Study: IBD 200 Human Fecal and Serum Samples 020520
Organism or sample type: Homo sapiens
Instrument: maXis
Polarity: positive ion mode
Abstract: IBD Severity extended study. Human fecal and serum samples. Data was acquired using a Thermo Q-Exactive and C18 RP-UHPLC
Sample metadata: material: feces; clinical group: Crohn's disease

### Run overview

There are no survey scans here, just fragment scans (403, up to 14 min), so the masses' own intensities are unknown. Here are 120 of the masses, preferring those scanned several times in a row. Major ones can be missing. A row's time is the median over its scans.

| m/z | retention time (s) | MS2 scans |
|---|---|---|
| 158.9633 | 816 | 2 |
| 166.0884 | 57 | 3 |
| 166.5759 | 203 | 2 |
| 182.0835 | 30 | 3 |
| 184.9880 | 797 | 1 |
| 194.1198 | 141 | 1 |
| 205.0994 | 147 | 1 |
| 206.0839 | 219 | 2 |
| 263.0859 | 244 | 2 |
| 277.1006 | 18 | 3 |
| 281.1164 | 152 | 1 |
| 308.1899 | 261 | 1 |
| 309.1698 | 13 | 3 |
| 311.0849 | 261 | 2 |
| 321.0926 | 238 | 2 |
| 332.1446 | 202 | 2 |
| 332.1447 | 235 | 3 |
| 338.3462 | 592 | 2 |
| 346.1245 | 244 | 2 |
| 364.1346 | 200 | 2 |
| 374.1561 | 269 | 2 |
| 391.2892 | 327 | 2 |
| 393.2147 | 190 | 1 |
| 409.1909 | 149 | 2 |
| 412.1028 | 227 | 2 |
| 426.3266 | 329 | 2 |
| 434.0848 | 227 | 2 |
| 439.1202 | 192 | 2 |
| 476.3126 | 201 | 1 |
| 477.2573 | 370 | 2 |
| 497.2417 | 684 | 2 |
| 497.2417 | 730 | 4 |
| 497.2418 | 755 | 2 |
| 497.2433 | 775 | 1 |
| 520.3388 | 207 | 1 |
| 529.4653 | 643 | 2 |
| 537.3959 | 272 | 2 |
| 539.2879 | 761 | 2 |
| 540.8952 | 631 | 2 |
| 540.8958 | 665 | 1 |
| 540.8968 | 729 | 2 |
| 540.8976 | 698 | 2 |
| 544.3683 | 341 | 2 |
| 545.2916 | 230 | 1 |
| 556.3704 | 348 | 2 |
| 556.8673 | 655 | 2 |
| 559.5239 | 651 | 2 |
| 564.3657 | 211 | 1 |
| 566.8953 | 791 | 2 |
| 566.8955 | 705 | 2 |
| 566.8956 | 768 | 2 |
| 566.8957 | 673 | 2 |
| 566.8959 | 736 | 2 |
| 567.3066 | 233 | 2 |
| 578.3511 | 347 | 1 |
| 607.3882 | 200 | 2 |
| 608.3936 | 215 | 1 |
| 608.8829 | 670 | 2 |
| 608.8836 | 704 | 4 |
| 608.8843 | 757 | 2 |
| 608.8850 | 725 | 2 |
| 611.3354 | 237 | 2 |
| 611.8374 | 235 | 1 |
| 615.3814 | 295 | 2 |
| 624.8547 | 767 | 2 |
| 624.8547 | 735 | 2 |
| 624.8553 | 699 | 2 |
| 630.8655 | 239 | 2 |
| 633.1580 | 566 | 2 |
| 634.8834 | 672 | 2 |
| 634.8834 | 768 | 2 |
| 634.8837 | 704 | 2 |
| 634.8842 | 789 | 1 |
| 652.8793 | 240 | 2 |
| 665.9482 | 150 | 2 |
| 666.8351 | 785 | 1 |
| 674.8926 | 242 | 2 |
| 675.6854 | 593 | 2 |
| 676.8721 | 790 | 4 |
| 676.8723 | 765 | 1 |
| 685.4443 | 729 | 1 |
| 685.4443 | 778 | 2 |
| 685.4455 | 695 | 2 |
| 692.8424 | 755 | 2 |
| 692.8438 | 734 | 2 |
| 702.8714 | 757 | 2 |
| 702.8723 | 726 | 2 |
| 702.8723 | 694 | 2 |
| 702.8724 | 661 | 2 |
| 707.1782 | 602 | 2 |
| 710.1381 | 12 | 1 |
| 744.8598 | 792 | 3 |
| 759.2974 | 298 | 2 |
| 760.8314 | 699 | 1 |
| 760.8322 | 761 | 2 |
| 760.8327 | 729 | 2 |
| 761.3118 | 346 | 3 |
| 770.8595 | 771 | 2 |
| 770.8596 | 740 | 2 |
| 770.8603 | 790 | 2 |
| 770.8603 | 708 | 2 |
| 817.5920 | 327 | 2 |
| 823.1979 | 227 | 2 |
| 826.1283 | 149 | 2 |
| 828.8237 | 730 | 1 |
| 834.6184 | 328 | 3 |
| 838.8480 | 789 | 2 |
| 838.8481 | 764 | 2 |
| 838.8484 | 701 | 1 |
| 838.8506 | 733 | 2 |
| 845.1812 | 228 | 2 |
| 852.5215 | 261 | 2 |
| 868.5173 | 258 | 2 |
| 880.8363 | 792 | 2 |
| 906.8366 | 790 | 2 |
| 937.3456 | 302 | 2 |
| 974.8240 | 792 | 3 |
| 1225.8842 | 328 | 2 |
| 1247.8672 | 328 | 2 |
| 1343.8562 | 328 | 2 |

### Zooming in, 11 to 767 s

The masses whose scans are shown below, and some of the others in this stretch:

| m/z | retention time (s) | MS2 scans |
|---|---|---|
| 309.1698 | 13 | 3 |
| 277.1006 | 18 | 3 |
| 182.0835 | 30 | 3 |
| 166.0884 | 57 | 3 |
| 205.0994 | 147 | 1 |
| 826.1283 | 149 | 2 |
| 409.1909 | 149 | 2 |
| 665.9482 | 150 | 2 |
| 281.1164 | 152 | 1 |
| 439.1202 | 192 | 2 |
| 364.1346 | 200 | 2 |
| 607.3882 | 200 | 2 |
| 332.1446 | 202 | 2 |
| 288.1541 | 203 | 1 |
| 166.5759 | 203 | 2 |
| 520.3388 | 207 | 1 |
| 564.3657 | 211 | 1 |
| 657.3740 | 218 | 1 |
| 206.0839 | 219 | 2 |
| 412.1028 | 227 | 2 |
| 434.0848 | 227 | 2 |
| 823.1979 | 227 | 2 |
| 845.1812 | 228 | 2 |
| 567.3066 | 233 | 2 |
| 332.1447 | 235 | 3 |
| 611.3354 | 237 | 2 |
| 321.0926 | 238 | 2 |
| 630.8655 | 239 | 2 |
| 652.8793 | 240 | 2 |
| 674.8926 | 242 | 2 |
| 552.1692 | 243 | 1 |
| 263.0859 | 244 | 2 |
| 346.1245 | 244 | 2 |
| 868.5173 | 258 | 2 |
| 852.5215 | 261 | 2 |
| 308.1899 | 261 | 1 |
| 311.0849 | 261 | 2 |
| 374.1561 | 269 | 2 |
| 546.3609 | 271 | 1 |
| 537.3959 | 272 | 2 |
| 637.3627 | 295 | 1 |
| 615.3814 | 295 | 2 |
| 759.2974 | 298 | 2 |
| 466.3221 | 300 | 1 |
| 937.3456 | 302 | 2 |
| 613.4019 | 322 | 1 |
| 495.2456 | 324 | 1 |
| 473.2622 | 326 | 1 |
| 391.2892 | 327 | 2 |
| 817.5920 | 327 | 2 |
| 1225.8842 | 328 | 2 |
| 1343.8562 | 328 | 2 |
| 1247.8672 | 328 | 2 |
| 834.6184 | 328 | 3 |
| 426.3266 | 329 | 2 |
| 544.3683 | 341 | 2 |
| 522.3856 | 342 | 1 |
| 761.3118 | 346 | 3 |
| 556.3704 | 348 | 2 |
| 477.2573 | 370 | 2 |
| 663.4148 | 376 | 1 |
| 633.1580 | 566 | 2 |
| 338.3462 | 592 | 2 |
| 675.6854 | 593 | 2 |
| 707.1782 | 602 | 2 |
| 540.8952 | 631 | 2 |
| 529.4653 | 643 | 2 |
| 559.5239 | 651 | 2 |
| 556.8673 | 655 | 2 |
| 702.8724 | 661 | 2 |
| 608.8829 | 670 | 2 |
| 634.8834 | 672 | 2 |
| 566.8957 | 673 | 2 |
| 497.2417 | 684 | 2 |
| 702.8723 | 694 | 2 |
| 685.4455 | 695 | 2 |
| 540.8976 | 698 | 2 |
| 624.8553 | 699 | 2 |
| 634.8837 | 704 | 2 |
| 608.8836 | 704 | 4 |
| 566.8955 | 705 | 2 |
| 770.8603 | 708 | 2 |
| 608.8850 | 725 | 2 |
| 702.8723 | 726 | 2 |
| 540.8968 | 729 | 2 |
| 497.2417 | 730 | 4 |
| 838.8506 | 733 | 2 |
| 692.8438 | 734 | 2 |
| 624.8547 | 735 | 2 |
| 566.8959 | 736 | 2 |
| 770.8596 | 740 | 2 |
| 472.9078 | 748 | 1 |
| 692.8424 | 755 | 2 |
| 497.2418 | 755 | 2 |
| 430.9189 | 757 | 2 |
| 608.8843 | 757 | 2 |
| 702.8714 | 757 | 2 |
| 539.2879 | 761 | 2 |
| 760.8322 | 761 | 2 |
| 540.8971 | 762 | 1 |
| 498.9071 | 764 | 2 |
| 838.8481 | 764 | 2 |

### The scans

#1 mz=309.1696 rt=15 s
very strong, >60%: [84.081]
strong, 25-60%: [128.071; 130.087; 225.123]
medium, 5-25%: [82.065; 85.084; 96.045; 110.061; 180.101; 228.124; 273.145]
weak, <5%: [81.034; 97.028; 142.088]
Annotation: Likely fructosyl-lysine, NC(CCCCNCC(=O)C(O)C(O)C(O)CO)C(=O)O (C12H24N2O7, [M+H]+). Class: Carboxylic acids and derivatives.
Ranked candidates for C12H24N2O7 [M+H]+: fructosyl-lysine, NC(CCCCNCC(=O)C(O)C(O)C(O)CO)C(=O)O (0.78); not listed (0.22)
Peak assignments: 273.145 C12H21N2O5+; 228.124 C11H18NO4+; 225.123 C11H17N2O3+; 180.101 C10H14NO2+; 130.087 C6H12NO2+ from *CCCCC(N)C(=O)O; 128.071 C6H10NO2+; 110.061 C6H8NO+; 97.028 C5H5O2+; 96.045 C5H6NO+; 84.081 C5H10N+; 82.065 C5H8N+; 81.034 C5H5O+

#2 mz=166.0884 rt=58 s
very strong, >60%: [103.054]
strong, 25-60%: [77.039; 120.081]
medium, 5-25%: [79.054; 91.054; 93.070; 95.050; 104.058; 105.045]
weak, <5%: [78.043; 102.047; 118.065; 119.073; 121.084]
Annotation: Tentatively Phenylalanine, NC(Cc1ccccc1)C(=O)O (C9H11NO2, [M+H]+).
Ranked candidates for C9H11NO2 [M+H]+: Phenylalanine, NC(Cc1ccccc1)C(=O)O (0.67); not listed (0.33)
Peak assignments: 120.081 C8H10N+; 103.054 C8H7+; 95.050 C6H7O+; 93.070 C7H9+; 91.054 C7H7+; 79.054 C6H7+; 77.039 C6H5+

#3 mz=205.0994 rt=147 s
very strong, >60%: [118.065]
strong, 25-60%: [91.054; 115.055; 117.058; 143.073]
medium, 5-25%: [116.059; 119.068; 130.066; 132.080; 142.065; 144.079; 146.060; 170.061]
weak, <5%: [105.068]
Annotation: Tentatively Tryptophan, NC(Cc1c[nH]c2ccccc12)C(=O)O (C11H12N2O2, [M+H]+).
Ranked candidates for C11H12N2O2 [M+H]+: Tryptophan, NC(Cc1c[nH]c2ccccc12)C(=O)O (0.51); not listed (0.49)
Peak assignments: 170.061 C11H8NO+; 146.060 C9H8NO+; 144.079 C10H10N+; 142.065 C10H8N+; 132.080 C9H10N+; 130.066 C9H8N+; 118.065 C8H8N+; 115.055 C9H7+; 105.068 C8H9+; 91.054 C7H7+

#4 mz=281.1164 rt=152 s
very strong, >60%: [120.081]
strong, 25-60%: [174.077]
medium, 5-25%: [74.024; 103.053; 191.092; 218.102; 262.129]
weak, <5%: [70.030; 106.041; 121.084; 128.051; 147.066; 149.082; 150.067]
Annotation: Best ion formula, uncertain: C13H17N2O5+. This scan alone may not settle the call.
Ranked candidates for C13H16N2O5 [M+H]+: beta-aspartyl-phenylalanine, NC(CC(=O)NC(Cc1ccccc1)C(=O)O)C(=O)O (0.34); Asp-Phe, NC(CC(=O)O)C(=O)NC(Cc1ccccc1)C(=O)O (0.04); not listed (0.62)
Peak assignments: 174.077 C7H12NO4+; 149.082 C6H13O4+; 147.066 C6H11O4+; 128.051 C9H6N+; 120.081 C8H10N+; 103.053 C8H7+; 74.024 C2H4NO2+

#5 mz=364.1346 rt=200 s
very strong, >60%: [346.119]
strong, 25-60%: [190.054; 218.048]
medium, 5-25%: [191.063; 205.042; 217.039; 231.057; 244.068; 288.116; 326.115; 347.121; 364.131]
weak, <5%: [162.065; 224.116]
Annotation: C17H19FN3O5+; most likely C17H18FN3O5 as [M+H]+. No structure assigned. Class: Quinolines and derivatives.
Peak assignments: 364.131 C17H19FN3O5+ precursor; 346.119 C17H17FN3O4+; 288.116 C15H15FN3O2+; 205.042 C10H6FN2O2+; 191.063 C10H8FN2O+; 162.065 C8H8N3O+

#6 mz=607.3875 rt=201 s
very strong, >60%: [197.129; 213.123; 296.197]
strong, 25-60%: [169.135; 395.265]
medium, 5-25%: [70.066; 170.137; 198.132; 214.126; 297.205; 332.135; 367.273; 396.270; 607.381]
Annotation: [M+H]+ of C30H50N6O7; a weak lead is CC(C)C(NC(=O)C1CCCN1)C(=O)NC(C(=O)NC(C(=O)N1CCCC1C(=O)N1CCCC1C(=O)O)C(C)C)C(C)C or something close to it. Class: Polypeptides.
Peak assignments: 607.381 C30H51N6O7+ precursor; 296.197 C15H26N3O3+; 213.123 C10H17N2O3+; 197.129 C10H17N2O2+; 169.135 C9H17N2O+; 70.066 C4H8N+

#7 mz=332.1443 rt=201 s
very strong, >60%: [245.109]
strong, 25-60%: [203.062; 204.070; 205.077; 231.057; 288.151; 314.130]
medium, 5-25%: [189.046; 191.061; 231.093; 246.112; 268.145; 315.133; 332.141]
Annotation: C17H19FN3O3+; most likely C17H18FN3O3 as [M+H]+. No structure assigned.
Peak assignments: 332.141 C17H19FN3O3+ precursor; 314.130 C17H17FN3O2+; 288.151 C16H19FN3O+; 231.057 C12H8FN2O2+; 191.061 C10H8FN2O+; 189.046 C10H6FN2O+

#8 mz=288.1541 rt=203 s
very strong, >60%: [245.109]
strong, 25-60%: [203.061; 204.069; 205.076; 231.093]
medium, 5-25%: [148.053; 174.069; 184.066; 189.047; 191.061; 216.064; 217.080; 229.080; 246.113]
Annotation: Likely metal adduct ion.

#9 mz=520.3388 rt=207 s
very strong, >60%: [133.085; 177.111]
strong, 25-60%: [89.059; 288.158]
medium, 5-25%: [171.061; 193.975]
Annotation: Tentatively undecaethylene glycol, OCCOCCOCCOCCOCCOCCOCCOCCOCCOCCOCCO (C22H46O12, [M+NH4]+). This scan alone may not settle the call.
Ranked candidates for C22H46O12 [M+NH4]+: undecaethylene glycol, OCCOCCOCCOCCOCCOCCOCCOCCOCCOCCOCCO (0.69); not listed (0.31)
Peak assignments: 177.111 C8H17O4+; 133.085 C6H13O3+; 89.059 C4H9O2+

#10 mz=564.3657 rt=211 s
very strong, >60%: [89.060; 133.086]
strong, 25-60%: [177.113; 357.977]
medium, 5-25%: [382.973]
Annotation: Tentatively dodecaethylene glycol, OCCOCCOCCOCCOCCOCCOCCOCCOCCOCCOCCOCCO (C24H50O13, [M+NH4]+). This scan alone may not settle the call.
Ranked candidates for C24H50O13 [M+NH4]+: dodecaethylene glycol, OCCOCCOCCOCCOCCOCCOCCOCCOCCOCCOCCOCCO (0.58); not listed (0.42)
Peak assignments: 177.113 C8H17O4+; 133.086 C6H13O3+; 89.060 C4H9O2+

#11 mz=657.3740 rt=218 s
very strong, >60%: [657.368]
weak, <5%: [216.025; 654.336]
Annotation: Composition C28H58NaO15+; not identified further. Another ion of the same compound would help confirm this.

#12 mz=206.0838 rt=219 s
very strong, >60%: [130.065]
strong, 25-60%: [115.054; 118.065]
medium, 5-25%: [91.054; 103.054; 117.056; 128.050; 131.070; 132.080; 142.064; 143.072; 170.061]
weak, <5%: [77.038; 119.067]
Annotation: Tentatively Indolelactic acid, O=C(O)C(O)Cc1c[nH]c2ccccc12 (C11H11NO3, [M+H]+).
Ranked candidates for C11H11NO3 [M+H]+: Indolelactic acid, O=C(O)C(O)Cc1c[nH]c2ccccc12 (0.65); 2-hydroxy-3-(1H-indol-6-yl)propanoic acid, O=C(O)C(O)Cc1ccc2cc[nH]c2c1 (0.10); 2-hydroxy-3-(1H-indol-5-yl)propanoic acid, O=C(O)C(O)Cc1ccc2[nH]ccc2c1 (0.05); not listed (0.20)
Peak assignments: 170.061 C11H8NO+; 142.064 C10H8N+; 132.080 C9H10N+; 130.065 C9H8N+; 128.050 C9H6N+; 118.065 C8H8N+; 117.056 C5H9O3+; 115.054 C9H7+; 103.054 C8H7+; 91.054 C7H7+

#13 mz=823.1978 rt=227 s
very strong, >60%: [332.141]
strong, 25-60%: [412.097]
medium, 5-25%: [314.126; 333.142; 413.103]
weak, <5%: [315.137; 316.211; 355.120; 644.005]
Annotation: Best ion formula, uncertain: C34H37F2N6O12S2+.

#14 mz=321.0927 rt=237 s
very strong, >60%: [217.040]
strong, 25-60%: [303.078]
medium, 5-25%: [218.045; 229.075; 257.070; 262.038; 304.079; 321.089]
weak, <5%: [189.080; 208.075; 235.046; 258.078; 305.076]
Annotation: Likely metal adduct ion.

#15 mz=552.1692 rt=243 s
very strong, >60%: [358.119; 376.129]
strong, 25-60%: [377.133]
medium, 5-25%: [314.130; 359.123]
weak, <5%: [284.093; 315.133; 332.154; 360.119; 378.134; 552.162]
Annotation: Best ion formula, uncertain: C24H27FN3O11+.

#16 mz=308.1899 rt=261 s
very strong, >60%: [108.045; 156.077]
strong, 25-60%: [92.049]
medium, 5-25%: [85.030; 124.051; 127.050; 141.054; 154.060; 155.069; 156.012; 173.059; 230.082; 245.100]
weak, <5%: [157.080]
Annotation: Best ion formula, uncertain: C17H26NO4+.
Peak assignments: 155.069 C8H11O3+; 141.054 C7H9O3+; 108.045 C6H6NO+; 92.049 C6H6N+; 85.030 C4H5O2+

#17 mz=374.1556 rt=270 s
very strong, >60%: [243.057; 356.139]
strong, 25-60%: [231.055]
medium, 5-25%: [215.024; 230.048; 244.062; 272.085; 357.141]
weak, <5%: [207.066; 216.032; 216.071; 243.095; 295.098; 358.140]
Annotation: C19H21FN3O4+; most likely C19H20FN3O4 as [M+H]+. No structure assigned. Class: Quinolines and derivatives.
Ranked candidates for C19H20FN3O4 [M+H]+: N-acetylciprofloxacin, CC(=O)N1CCN(c2cc3c(cc2F)c(=O)c(C(=O)O)cn3C2CC2)CC1 (0.25); not listed (0.75)
Peak assignments: 356.139 C19H19FN3O3+; 295.098 C18H15O4+; 272.085 C14H11FN3O2+; 231.055 C12H8FN2O2+

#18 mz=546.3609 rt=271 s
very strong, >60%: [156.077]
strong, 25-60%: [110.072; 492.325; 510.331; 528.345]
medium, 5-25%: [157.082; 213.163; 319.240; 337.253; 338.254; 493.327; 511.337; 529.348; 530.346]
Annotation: Likely His-CA, CC(CCC(=O)NC(Cc1cnc[nH]1)C(=O)O)C1CCC2C3C(O)CC4CC(O)CCC4(C)C3CC(O)C12C or a close isomer (C30H47N3O6, [M+H]+). Class: Steroids and steroid derivatives.
Peak assignments: 528.345 C30H46N3O5+; 510.331 C30H44N3O4+; 492.325 C30H42N3O3+; 337.253 C24H33O+; 213.163 C16H21+; 156.077 C6H10N3O2+; 110.072 C5H8N3+

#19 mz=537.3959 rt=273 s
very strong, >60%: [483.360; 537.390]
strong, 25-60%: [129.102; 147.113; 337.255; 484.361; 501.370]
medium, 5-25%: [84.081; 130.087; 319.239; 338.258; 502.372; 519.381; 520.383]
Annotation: Tentatively Lys-CA, CC(CCC(=O)NC(CCCCN)C(=O)O)C1CCC2C3C(O)CC4CC(O)CCC4(C)C3CC(O)C12C (C30H52N2O6, [M+H]+).
Ranked candidates for C30H52N2O6 [M+H]+: Lys-CA, CC(CCC(=O)NC(CCCCN)C(=O)O)C1CCC2C3C(O)CC4CC(O)CCC4(C)C3CC(O)C12C (0.55); not listed (0.45)
Peak assignments: 537.390 C30H53N2O6+ precursor; 519.381 C30H51N2O5+; 501.370 C30H49N2O4+; 483.360 C30H47N2O3+; 337.255 C17H37O6+; 319.239 C19H31N2O2+; 147.113 C6H15N2O2+; 130.087 C6H12NO2+; 129.102 C6H13N2O+; 84.081 C5H10N+

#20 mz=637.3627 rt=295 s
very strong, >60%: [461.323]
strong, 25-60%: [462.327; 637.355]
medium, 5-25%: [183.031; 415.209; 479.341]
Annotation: C32H54NaO11+; most likely C32H54O11 as [M+Na]+. No structure assigned. Class: Steroids and steroid derivatives. Another ion of the same compound would help confirm this.
Peak assignments: 637.355 C32H54NaO11+ precursor; 479.341 C28H47O6+; 461.323 C26H46NaO5+; 415.209 C22H32NaO6+

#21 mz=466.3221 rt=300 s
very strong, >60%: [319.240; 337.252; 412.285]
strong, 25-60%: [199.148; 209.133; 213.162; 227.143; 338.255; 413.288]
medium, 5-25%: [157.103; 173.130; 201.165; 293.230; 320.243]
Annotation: Likely glycocholic acid, CC(CCC(=O)NCC(=O)O)C1CCC2C3C(O)CC4CC(O)CCC4(C)C3CC(O)C12C (C26H43NO6, [M+H]+). This scan alone may not settle the call.
Ranked candidates for C26H43NO6 [M+H]+: glycocholic acid, CC(CCC(=O)NCC(=O)O)C1CCC2C3C(O)CC4CC(O)CCC4(C)C3CC(O)C12C (0.72); not listed (0.28)
Peak assignments: 412.285 C26H38NO3+; 337.252 C24H33O+; 319.240 C24H31+; 293.230 C15H33O5+; 227.143 C16H19O+; 213.162 C16H21+; 209.133 C16H17+; 201.165 C15H21+; 199.148 C15H19+

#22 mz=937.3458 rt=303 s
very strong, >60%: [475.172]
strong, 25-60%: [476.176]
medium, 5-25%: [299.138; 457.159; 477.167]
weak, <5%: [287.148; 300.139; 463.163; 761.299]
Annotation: [M+H]+ of C45H52N4O18; a weak lead is Bilirubin diglucuronide, C=CC1=C(C)C(=Cc2[nH]c(Cc3[nH]c(C=C4NC(=O)C(C)=C4C=C)c(C)c3CCC(=O)OC3OC(C(=O)O)C(O)C(O)C3O)c(CCC(=O)OC3OC(C(=O)O)C(O)C(O)C3O)c2C)NC1=O or something close to it. Class: Tetrapyrroles and derivatives.
Ranked candidates for C45H52N4O18 [M+H]+: Bilirubin diglucuronide, C=CC1=C(C)C(=Cc2[nH]c(Cc3[nH]c(C=C4NC(=O)C(C)=C4C=C)c(C)c3CCC(=O)OC3OC(C(=O)O)C(O)C(O)C3O)c(CCC(=O)OC3OC(C(=O)O)C(O)C(O)C3O)c2C)NC1=O (0.32); not listed (0.68)

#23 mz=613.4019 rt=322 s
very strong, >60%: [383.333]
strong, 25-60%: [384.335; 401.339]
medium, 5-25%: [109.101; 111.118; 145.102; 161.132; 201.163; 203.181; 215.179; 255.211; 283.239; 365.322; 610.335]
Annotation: C33H57O10+; most likely C33H56O10 as [M+H]+. No structure assigned. Class: Steroids and steroid derivatives. This scan alone may not settle the call.
Peak assignments: 401.339 C27H45O2+; 383.333 C27H43O+; 283.239 C21H31+; 255.211 C19H27+; 215.179 C16H23+; 203.181 C15H23+; 201.163 C15H21+; 161.132 C12H17+; 145.102 C11H13+; 111.118 C8H15+; 109.101 C8H13+

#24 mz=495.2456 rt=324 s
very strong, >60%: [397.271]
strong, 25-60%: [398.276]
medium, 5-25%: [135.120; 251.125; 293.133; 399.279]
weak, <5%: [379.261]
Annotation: C24H40NaO7S+; most likely C24H40O7S as [M+Na]+. No structure assigned. Class: Steroids and steroid derivatives.
Ranked candidates for C24H40O7S [M+Na]+: CC(CCC(=O)O)C1CCC2C3CCC4CC(OS(=O)(=O)O)CCC4(C)C3CC(O)C12C (0.10); deoxycholic acid 12-sulfate, CC(CCC(=O)O)C1CCC2C3CCC4CC(O)CCC4(C)C3CC(OS(=O)(=O)O)C12C (0.05); Ursodeoxycholic acid 3-sulfate, CC(CCC(=O)O)C1CCC2C3C(O)CC4CC(OS(=O)(=O)O)CCC4(C)C3CCC12C (0.04); not listed (0.81)
Peak assignments: 397.271 C24H38NaO3+; 379.261 C21H40NaO2S+; 293.133 C14H22NaO5+

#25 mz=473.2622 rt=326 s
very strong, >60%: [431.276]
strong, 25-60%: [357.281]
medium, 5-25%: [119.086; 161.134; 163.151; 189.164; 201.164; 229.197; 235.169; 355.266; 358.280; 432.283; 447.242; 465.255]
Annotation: Comes out with scan 24, and together they fit one molecule, C24H40O7S, as [M+Na]+ there and [M+H]+ here. The ion is then C24H41O7S+.

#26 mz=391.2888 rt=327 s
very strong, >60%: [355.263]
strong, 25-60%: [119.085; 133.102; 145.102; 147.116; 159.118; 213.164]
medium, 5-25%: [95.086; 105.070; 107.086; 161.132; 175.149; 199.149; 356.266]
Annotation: Best ion formula, uncertain: C24H39O4+. Class: Steroids and steroid derivatives. This scan alone may not settle the call.
Ranked candidates: CC(CCC(=O)O)C1CCC2C3CC(=O)C4CC(O)CCC4(C)C3CCC12C as [M+H]+ (0.13); 3beta,7beta-Dihydroxychol-5-en-24-oic Acid, CC(CCC(=O)O)C1CCC2C3C(O)C=C4CC(O)CCC4(C)C3CCC12C as [M+H]+ (0.05); Muricholic acid, CC(CCC(=O)O)C1CCC2C3C(O)C(O)C4CC(O)CCC4(C)C3CCC12C as [M+H-H2O]+ (0.03); 12alpha-hydroxy-3-oxo-5beta-cholan-24-oate, CC(CCC(=O)O)C1CCC2C3CCC4CC(=O)CCC4(C)C3CC(O)C12C as [M+H]+ (0.03); not listed (0.76)
Peak assignments: 355.263 C24H35O2+; 213.164 C16H21+; 199.149 C15H19+; 175.149 C13H19+; 161.132 C12H17+; 159.118 C12H15+; 147.116 C11H15+; 145.102 C11H13+; 133.102 C10H13+; 119.085 C9H11+; 107.086 C8H11+; 105.070 C8H9+; 95.086 C7H11+

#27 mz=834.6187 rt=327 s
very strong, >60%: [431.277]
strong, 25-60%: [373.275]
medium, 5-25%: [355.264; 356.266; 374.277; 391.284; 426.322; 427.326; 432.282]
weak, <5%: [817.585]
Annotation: Best ion formula, uncertain: C48H84NO10+. Another ion of the same compound would help confirm this.
Peak assignments: 426.322 C24H44NO5+; 391.284 C24H39O4+; 373.275 C24H37O3+; 355.264 C24H35O2+

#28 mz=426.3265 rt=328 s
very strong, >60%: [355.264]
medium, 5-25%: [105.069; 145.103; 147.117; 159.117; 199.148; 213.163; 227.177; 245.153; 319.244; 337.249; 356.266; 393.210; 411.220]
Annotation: cholic acid, CC(CCC(=O)O)C1CCC2C3C(O)CC4CC(O)CCC4(C)C3CC(O)C12C or a close isomer (C24H40O5, [M+NH4]+).
Ranked candidates for C24H40O5 [M+NH4]+: cholic acid, CC(CCC(=O)O)C1CCC2C3C(O)CC4CC(O)CCC4(C)C3CC(O)C12C (0.44); Muricholic acid, CC(CCC(=O)O)C1CCC2C3C(O)C(O)C4CC(O)CCC4(C)C3CCC12C (0.10); CC(CCC(=O)O)C1C(O)CC2C3C(O)CC4CCCCC4(C)C3CC(O)C21C (0.07); CC(CCC(=O)O)C1CC(O)C2C3CCC4CC(O)CCC4(C)C3C(O)CC12C (0.05); 1,3,12-Trihydroxycholan-24-oic acid, CC(CCC(=O)O)C1CCC2C3CCC4CC(O)CC(O)C4(C)C3CC(O)C12C (0.04); not listed (0.30)
Peak assignments: 355.264 C24H35O2+; 337.249 C24H33O+; 319.244 C17H35O5+; 227.177 C17H23+; 213.163 C16H21+; 199.148 C15H19+; 159.117 C12H15+; 147.117 C11H15+; 145.103 C11H13+; 105.069 C8H9+

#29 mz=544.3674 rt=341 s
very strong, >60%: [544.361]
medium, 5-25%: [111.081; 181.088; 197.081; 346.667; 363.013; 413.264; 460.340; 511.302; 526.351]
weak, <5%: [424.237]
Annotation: [M+Na]+ of C30H51NO6; a weak lead is Leucocholic acid, CC(C)CC(NC(=O)CCC(C)C1CCC2C3C(O)CC4CC(O)CCC4(C)C3CC(O)C12C)C(=O)O or something close to it. Another ion of the same compound would help confirm this.
Peak assignments: 544.361 C30H51NNaO6+ precursor; 526.351 C30H49NNaO5+; 413.264 C24H38NaO4+; 111.081 C7H11O+

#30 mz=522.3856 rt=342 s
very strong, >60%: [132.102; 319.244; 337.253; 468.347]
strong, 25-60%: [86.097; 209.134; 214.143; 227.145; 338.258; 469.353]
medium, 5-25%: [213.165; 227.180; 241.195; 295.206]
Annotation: Appears at about the same time as scan 29, and together they fit one molecule, C30H51NO6, as [M+Na]+ there and [M+H]+ here. The ion is then C30H52NO6+.
Peak assignments: 468.347 C30H46NO3+; 241.195 C18H25+; 227.180 C17H23+; 227.145 C16H19O+; 214.143 C11H20NO3+; 213.165 C16H21+; 209.134 C16H17+; 132.102 C6H14NO2+; 86.097 C5H12N+

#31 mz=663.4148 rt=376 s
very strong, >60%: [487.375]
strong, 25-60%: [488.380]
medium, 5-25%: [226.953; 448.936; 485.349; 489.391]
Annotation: C35H60NaO10+; most likely C35H60O10 as [M+Na]+. No structure assigned. Class: Steroids and steroid derivatives.
Peak assignments: 487.375 C29H52NaO4+

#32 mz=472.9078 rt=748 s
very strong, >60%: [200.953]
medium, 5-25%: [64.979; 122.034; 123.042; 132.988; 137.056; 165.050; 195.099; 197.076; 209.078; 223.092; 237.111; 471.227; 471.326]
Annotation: Likely inorganic or metal-containing ion. This scan alone may not settle the call.

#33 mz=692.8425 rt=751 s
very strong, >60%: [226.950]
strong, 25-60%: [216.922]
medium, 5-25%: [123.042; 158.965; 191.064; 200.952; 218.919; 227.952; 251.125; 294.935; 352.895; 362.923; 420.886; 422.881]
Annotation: Likely inorganic or metal-containing ion. This scan alone may not settle the call.

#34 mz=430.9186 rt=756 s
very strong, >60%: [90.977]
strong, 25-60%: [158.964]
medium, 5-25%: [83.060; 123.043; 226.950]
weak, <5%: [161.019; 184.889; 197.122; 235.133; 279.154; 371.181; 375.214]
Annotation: Likely salt cluster ion: C6H6O12Na7+.

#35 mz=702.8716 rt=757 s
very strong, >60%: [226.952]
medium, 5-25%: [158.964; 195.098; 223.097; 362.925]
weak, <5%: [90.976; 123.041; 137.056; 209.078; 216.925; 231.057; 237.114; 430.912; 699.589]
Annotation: Likely salt cluster ion: C10O10F15Na6+.

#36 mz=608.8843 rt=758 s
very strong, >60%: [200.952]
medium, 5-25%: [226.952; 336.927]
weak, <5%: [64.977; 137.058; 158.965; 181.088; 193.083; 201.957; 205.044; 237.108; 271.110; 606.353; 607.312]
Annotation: Likely inorganic or metal-containing ion. This scan alone may not settle the call.

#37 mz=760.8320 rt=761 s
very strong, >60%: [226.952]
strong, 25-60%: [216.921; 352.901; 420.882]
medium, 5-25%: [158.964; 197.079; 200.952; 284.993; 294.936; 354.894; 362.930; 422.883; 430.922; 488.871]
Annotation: Likely salt cluster ion: C10H10O20ClNa12+.

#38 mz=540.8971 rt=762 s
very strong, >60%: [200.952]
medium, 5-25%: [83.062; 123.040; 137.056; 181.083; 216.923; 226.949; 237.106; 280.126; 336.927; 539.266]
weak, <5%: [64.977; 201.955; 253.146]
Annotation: Likely inorganic or metal-containing ion. This scan alone may not settle the call.

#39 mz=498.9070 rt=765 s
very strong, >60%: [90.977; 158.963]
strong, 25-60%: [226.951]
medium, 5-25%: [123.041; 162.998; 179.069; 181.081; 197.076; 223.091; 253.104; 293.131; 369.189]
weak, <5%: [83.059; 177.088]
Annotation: Likely salt cluster ion: C7H7O14Na8+.

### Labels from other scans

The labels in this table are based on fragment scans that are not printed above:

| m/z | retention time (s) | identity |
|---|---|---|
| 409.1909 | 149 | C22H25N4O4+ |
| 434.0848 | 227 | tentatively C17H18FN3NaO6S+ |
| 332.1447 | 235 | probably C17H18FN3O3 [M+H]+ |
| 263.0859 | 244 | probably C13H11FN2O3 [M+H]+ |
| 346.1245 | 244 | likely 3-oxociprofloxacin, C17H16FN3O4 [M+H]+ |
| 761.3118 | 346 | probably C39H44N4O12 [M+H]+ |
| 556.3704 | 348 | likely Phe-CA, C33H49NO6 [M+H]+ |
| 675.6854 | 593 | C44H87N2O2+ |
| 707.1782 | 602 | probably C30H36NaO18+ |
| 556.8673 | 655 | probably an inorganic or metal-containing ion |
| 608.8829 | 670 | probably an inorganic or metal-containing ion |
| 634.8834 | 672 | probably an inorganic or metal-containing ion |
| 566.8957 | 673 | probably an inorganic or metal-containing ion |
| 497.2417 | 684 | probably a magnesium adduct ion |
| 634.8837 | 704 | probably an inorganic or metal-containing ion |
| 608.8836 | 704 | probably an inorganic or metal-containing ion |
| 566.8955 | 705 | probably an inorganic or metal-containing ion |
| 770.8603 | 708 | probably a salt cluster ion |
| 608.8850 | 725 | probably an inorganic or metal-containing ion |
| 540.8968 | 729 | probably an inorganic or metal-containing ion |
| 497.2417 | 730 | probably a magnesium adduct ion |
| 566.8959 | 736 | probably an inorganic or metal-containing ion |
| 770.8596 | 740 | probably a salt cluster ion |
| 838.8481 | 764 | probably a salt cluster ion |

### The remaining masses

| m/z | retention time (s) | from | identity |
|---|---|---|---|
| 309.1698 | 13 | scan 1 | likely fructosyl-lysine, C12H24N2O7 [M+H]+ |
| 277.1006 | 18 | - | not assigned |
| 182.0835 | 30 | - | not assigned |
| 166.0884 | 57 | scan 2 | tentatively Phenylalanine, C9H11NO2 [M+H]+ |
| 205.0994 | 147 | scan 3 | tentatively Tryptophan, C11H12N2O2 [M+H]+ |
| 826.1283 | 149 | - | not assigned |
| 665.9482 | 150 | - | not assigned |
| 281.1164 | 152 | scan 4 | tentatively C13H17N2O5+ |
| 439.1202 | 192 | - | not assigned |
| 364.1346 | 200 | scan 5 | probably C17H18FN3O5 [M+H]+ |
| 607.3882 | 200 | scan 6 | tentatively CC(C)C(NC(=O)C1CCCN1)C(=O)NC(C(=O)NC(C(=O)N1CCCC1C(=O)N1CCCC1C(=O)O)C(C)C)C(C)C or an isomer, C30H50N6O7 [M+H]+ |
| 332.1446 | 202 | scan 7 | probably C17H18FN3O3 [M+H]+ |
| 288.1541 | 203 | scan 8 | probably a metal adduct ion |
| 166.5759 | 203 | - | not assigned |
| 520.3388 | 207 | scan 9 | tentatively undecaethylene glycol, C22H46O12 [M+NH4]+, usually a lab contaminant |
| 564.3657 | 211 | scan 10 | tentatively dodecaethylene glycol, C24H50O13 [M+NH4]+, usually a lab contaminant |
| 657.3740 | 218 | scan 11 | probably C28H58NaO15+ |
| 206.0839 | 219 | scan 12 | tentatively Indolelactic acid, C11H11NO3 [M+H]+ |
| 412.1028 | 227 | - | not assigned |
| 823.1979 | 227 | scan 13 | tentatively C34H37F2N6O12S2+ |
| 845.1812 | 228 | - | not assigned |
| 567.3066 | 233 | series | likely a PEG-type polymer or detergent, one of a series 44.026 Da apart in neutral mass |
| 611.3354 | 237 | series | likely a PEG-type polymer or detergent, one of a series 44.026 Da apart in neutral mass |
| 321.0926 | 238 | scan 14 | probably a metal adduct ion |
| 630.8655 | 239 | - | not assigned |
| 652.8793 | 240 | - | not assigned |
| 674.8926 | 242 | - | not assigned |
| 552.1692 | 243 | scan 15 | tentatively C24H27FN3O11+ |
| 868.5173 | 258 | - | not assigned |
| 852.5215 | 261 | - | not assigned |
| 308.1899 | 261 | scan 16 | tentatively C17H26NO4+ |
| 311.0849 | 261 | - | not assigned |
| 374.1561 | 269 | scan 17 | probably C19H20FN3O4 [M+H]+ |
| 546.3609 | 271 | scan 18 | likely His-CA or an isomer, C30H47N3O6 [M+H]+ |
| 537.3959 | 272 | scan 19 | tentatively Lys-CA, C30H52N2O6 [M+H]+ |
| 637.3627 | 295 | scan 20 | probably C32H54O11 [M+Na]+ |
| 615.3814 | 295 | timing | probably [M+H]+ of the molecule that gives 637.3627 (C32H54O11) |
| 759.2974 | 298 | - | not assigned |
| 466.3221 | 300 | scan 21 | likely glycocholic acid, C26H43NO6 [M+H]+ |
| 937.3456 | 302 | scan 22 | tentatively Bilirubin diglucuronide or an isomer, C45H52N4O18 [M+H]+ |
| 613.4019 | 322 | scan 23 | probably C33H56O10 [M+H]+ |
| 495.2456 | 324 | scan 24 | probably C24H40O7S [M+Na]+ |
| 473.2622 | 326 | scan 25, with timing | probably [M+H]+ of the molecule that gives 495.2456 (C24H40O7S) |
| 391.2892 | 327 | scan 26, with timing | probably [M+H-H2O]+ of the molecule that gives 426.3266 (cholic acid or an isomer) |
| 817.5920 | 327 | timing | probably [2M+H]+ of the molecule that gives 426.3266 (cholic acid or an isomer) |
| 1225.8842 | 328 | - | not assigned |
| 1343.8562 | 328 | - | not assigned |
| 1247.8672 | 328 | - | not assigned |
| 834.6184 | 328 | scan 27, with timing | probably [2M+NH4]+ of the molecule that gives 426.3266 (cholic acid or an isomer) |
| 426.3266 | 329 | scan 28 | cholic acid or an isomer, C24H40O5 [M+NH4]+ |
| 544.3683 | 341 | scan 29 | tentatively Leucocholic acid or an isomer, C30H51NO6 [M+Na]+ |
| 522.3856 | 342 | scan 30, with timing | probably [M+H]+ of the molecule that gives 544.3683 (tentatively Leucocholic acid or an isomer) |
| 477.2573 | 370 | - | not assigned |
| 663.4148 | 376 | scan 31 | probably C35H60O10 [M+Na]+ |
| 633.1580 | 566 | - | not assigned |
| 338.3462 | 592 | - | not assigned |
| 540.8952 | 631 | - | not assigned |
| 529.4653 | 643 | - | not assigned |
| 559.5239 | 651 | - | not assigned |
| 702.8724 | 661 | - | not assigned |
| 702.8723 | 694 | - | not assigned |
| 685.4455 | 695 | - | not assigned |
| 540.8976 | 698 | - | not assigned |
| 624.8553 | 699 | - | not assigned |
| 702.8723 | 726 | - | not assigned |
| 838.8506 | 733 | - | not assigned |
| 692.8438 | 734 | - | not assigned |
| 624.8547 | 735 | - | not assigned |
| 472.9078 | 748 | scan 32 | probably an inorganic or metal-containing ion |
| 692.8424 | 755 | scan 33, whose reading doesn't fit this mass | not assigned |
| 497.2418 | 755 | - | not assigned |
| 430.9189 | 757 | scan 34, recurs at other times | probably a salt cluster ion (perhaps background, or a peak's tail) |
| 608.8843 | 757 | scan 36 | probably an inorganic or metal-containing ion |
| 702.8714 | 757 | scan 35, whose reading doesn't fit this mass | not assigned |
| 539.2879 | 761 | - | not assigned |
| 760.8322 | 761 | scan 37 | probably a salt cluster ion |
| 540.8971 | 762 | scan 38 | probably an inorganic or metal-containing ion |
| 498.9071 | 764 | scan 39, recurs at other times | probably a salt cluster ion (perhaps background, or a peak's tail) |

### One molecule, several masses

- At 295 s, 2 masses probably come from one molecule, C32H54O11: 637.3627 [M+Na]+ and 615.3814 [M+H]+.
- At 324 s, 2 masses probably come from one molecule, C24H40O7S: 495.2456 [M+Na]+ and 473.2622 [M+H]+.
- At 329 s, 4 masses probably come from one molecule, cholic acid or an isomer (C24H40O5): 426.3266 [M+NH4]+, 391.2892 [M+H-H2O]+, 817.5920 [2M+H]+ and 834.6184 [2M+NH4]+.
- At 341 s, 2 masses probably come from one molecule, tentatively Leucocholic acid or an isomer (C30H51NO6): 544.3683 [M+Na]+ and 522.3856 [M+H]+.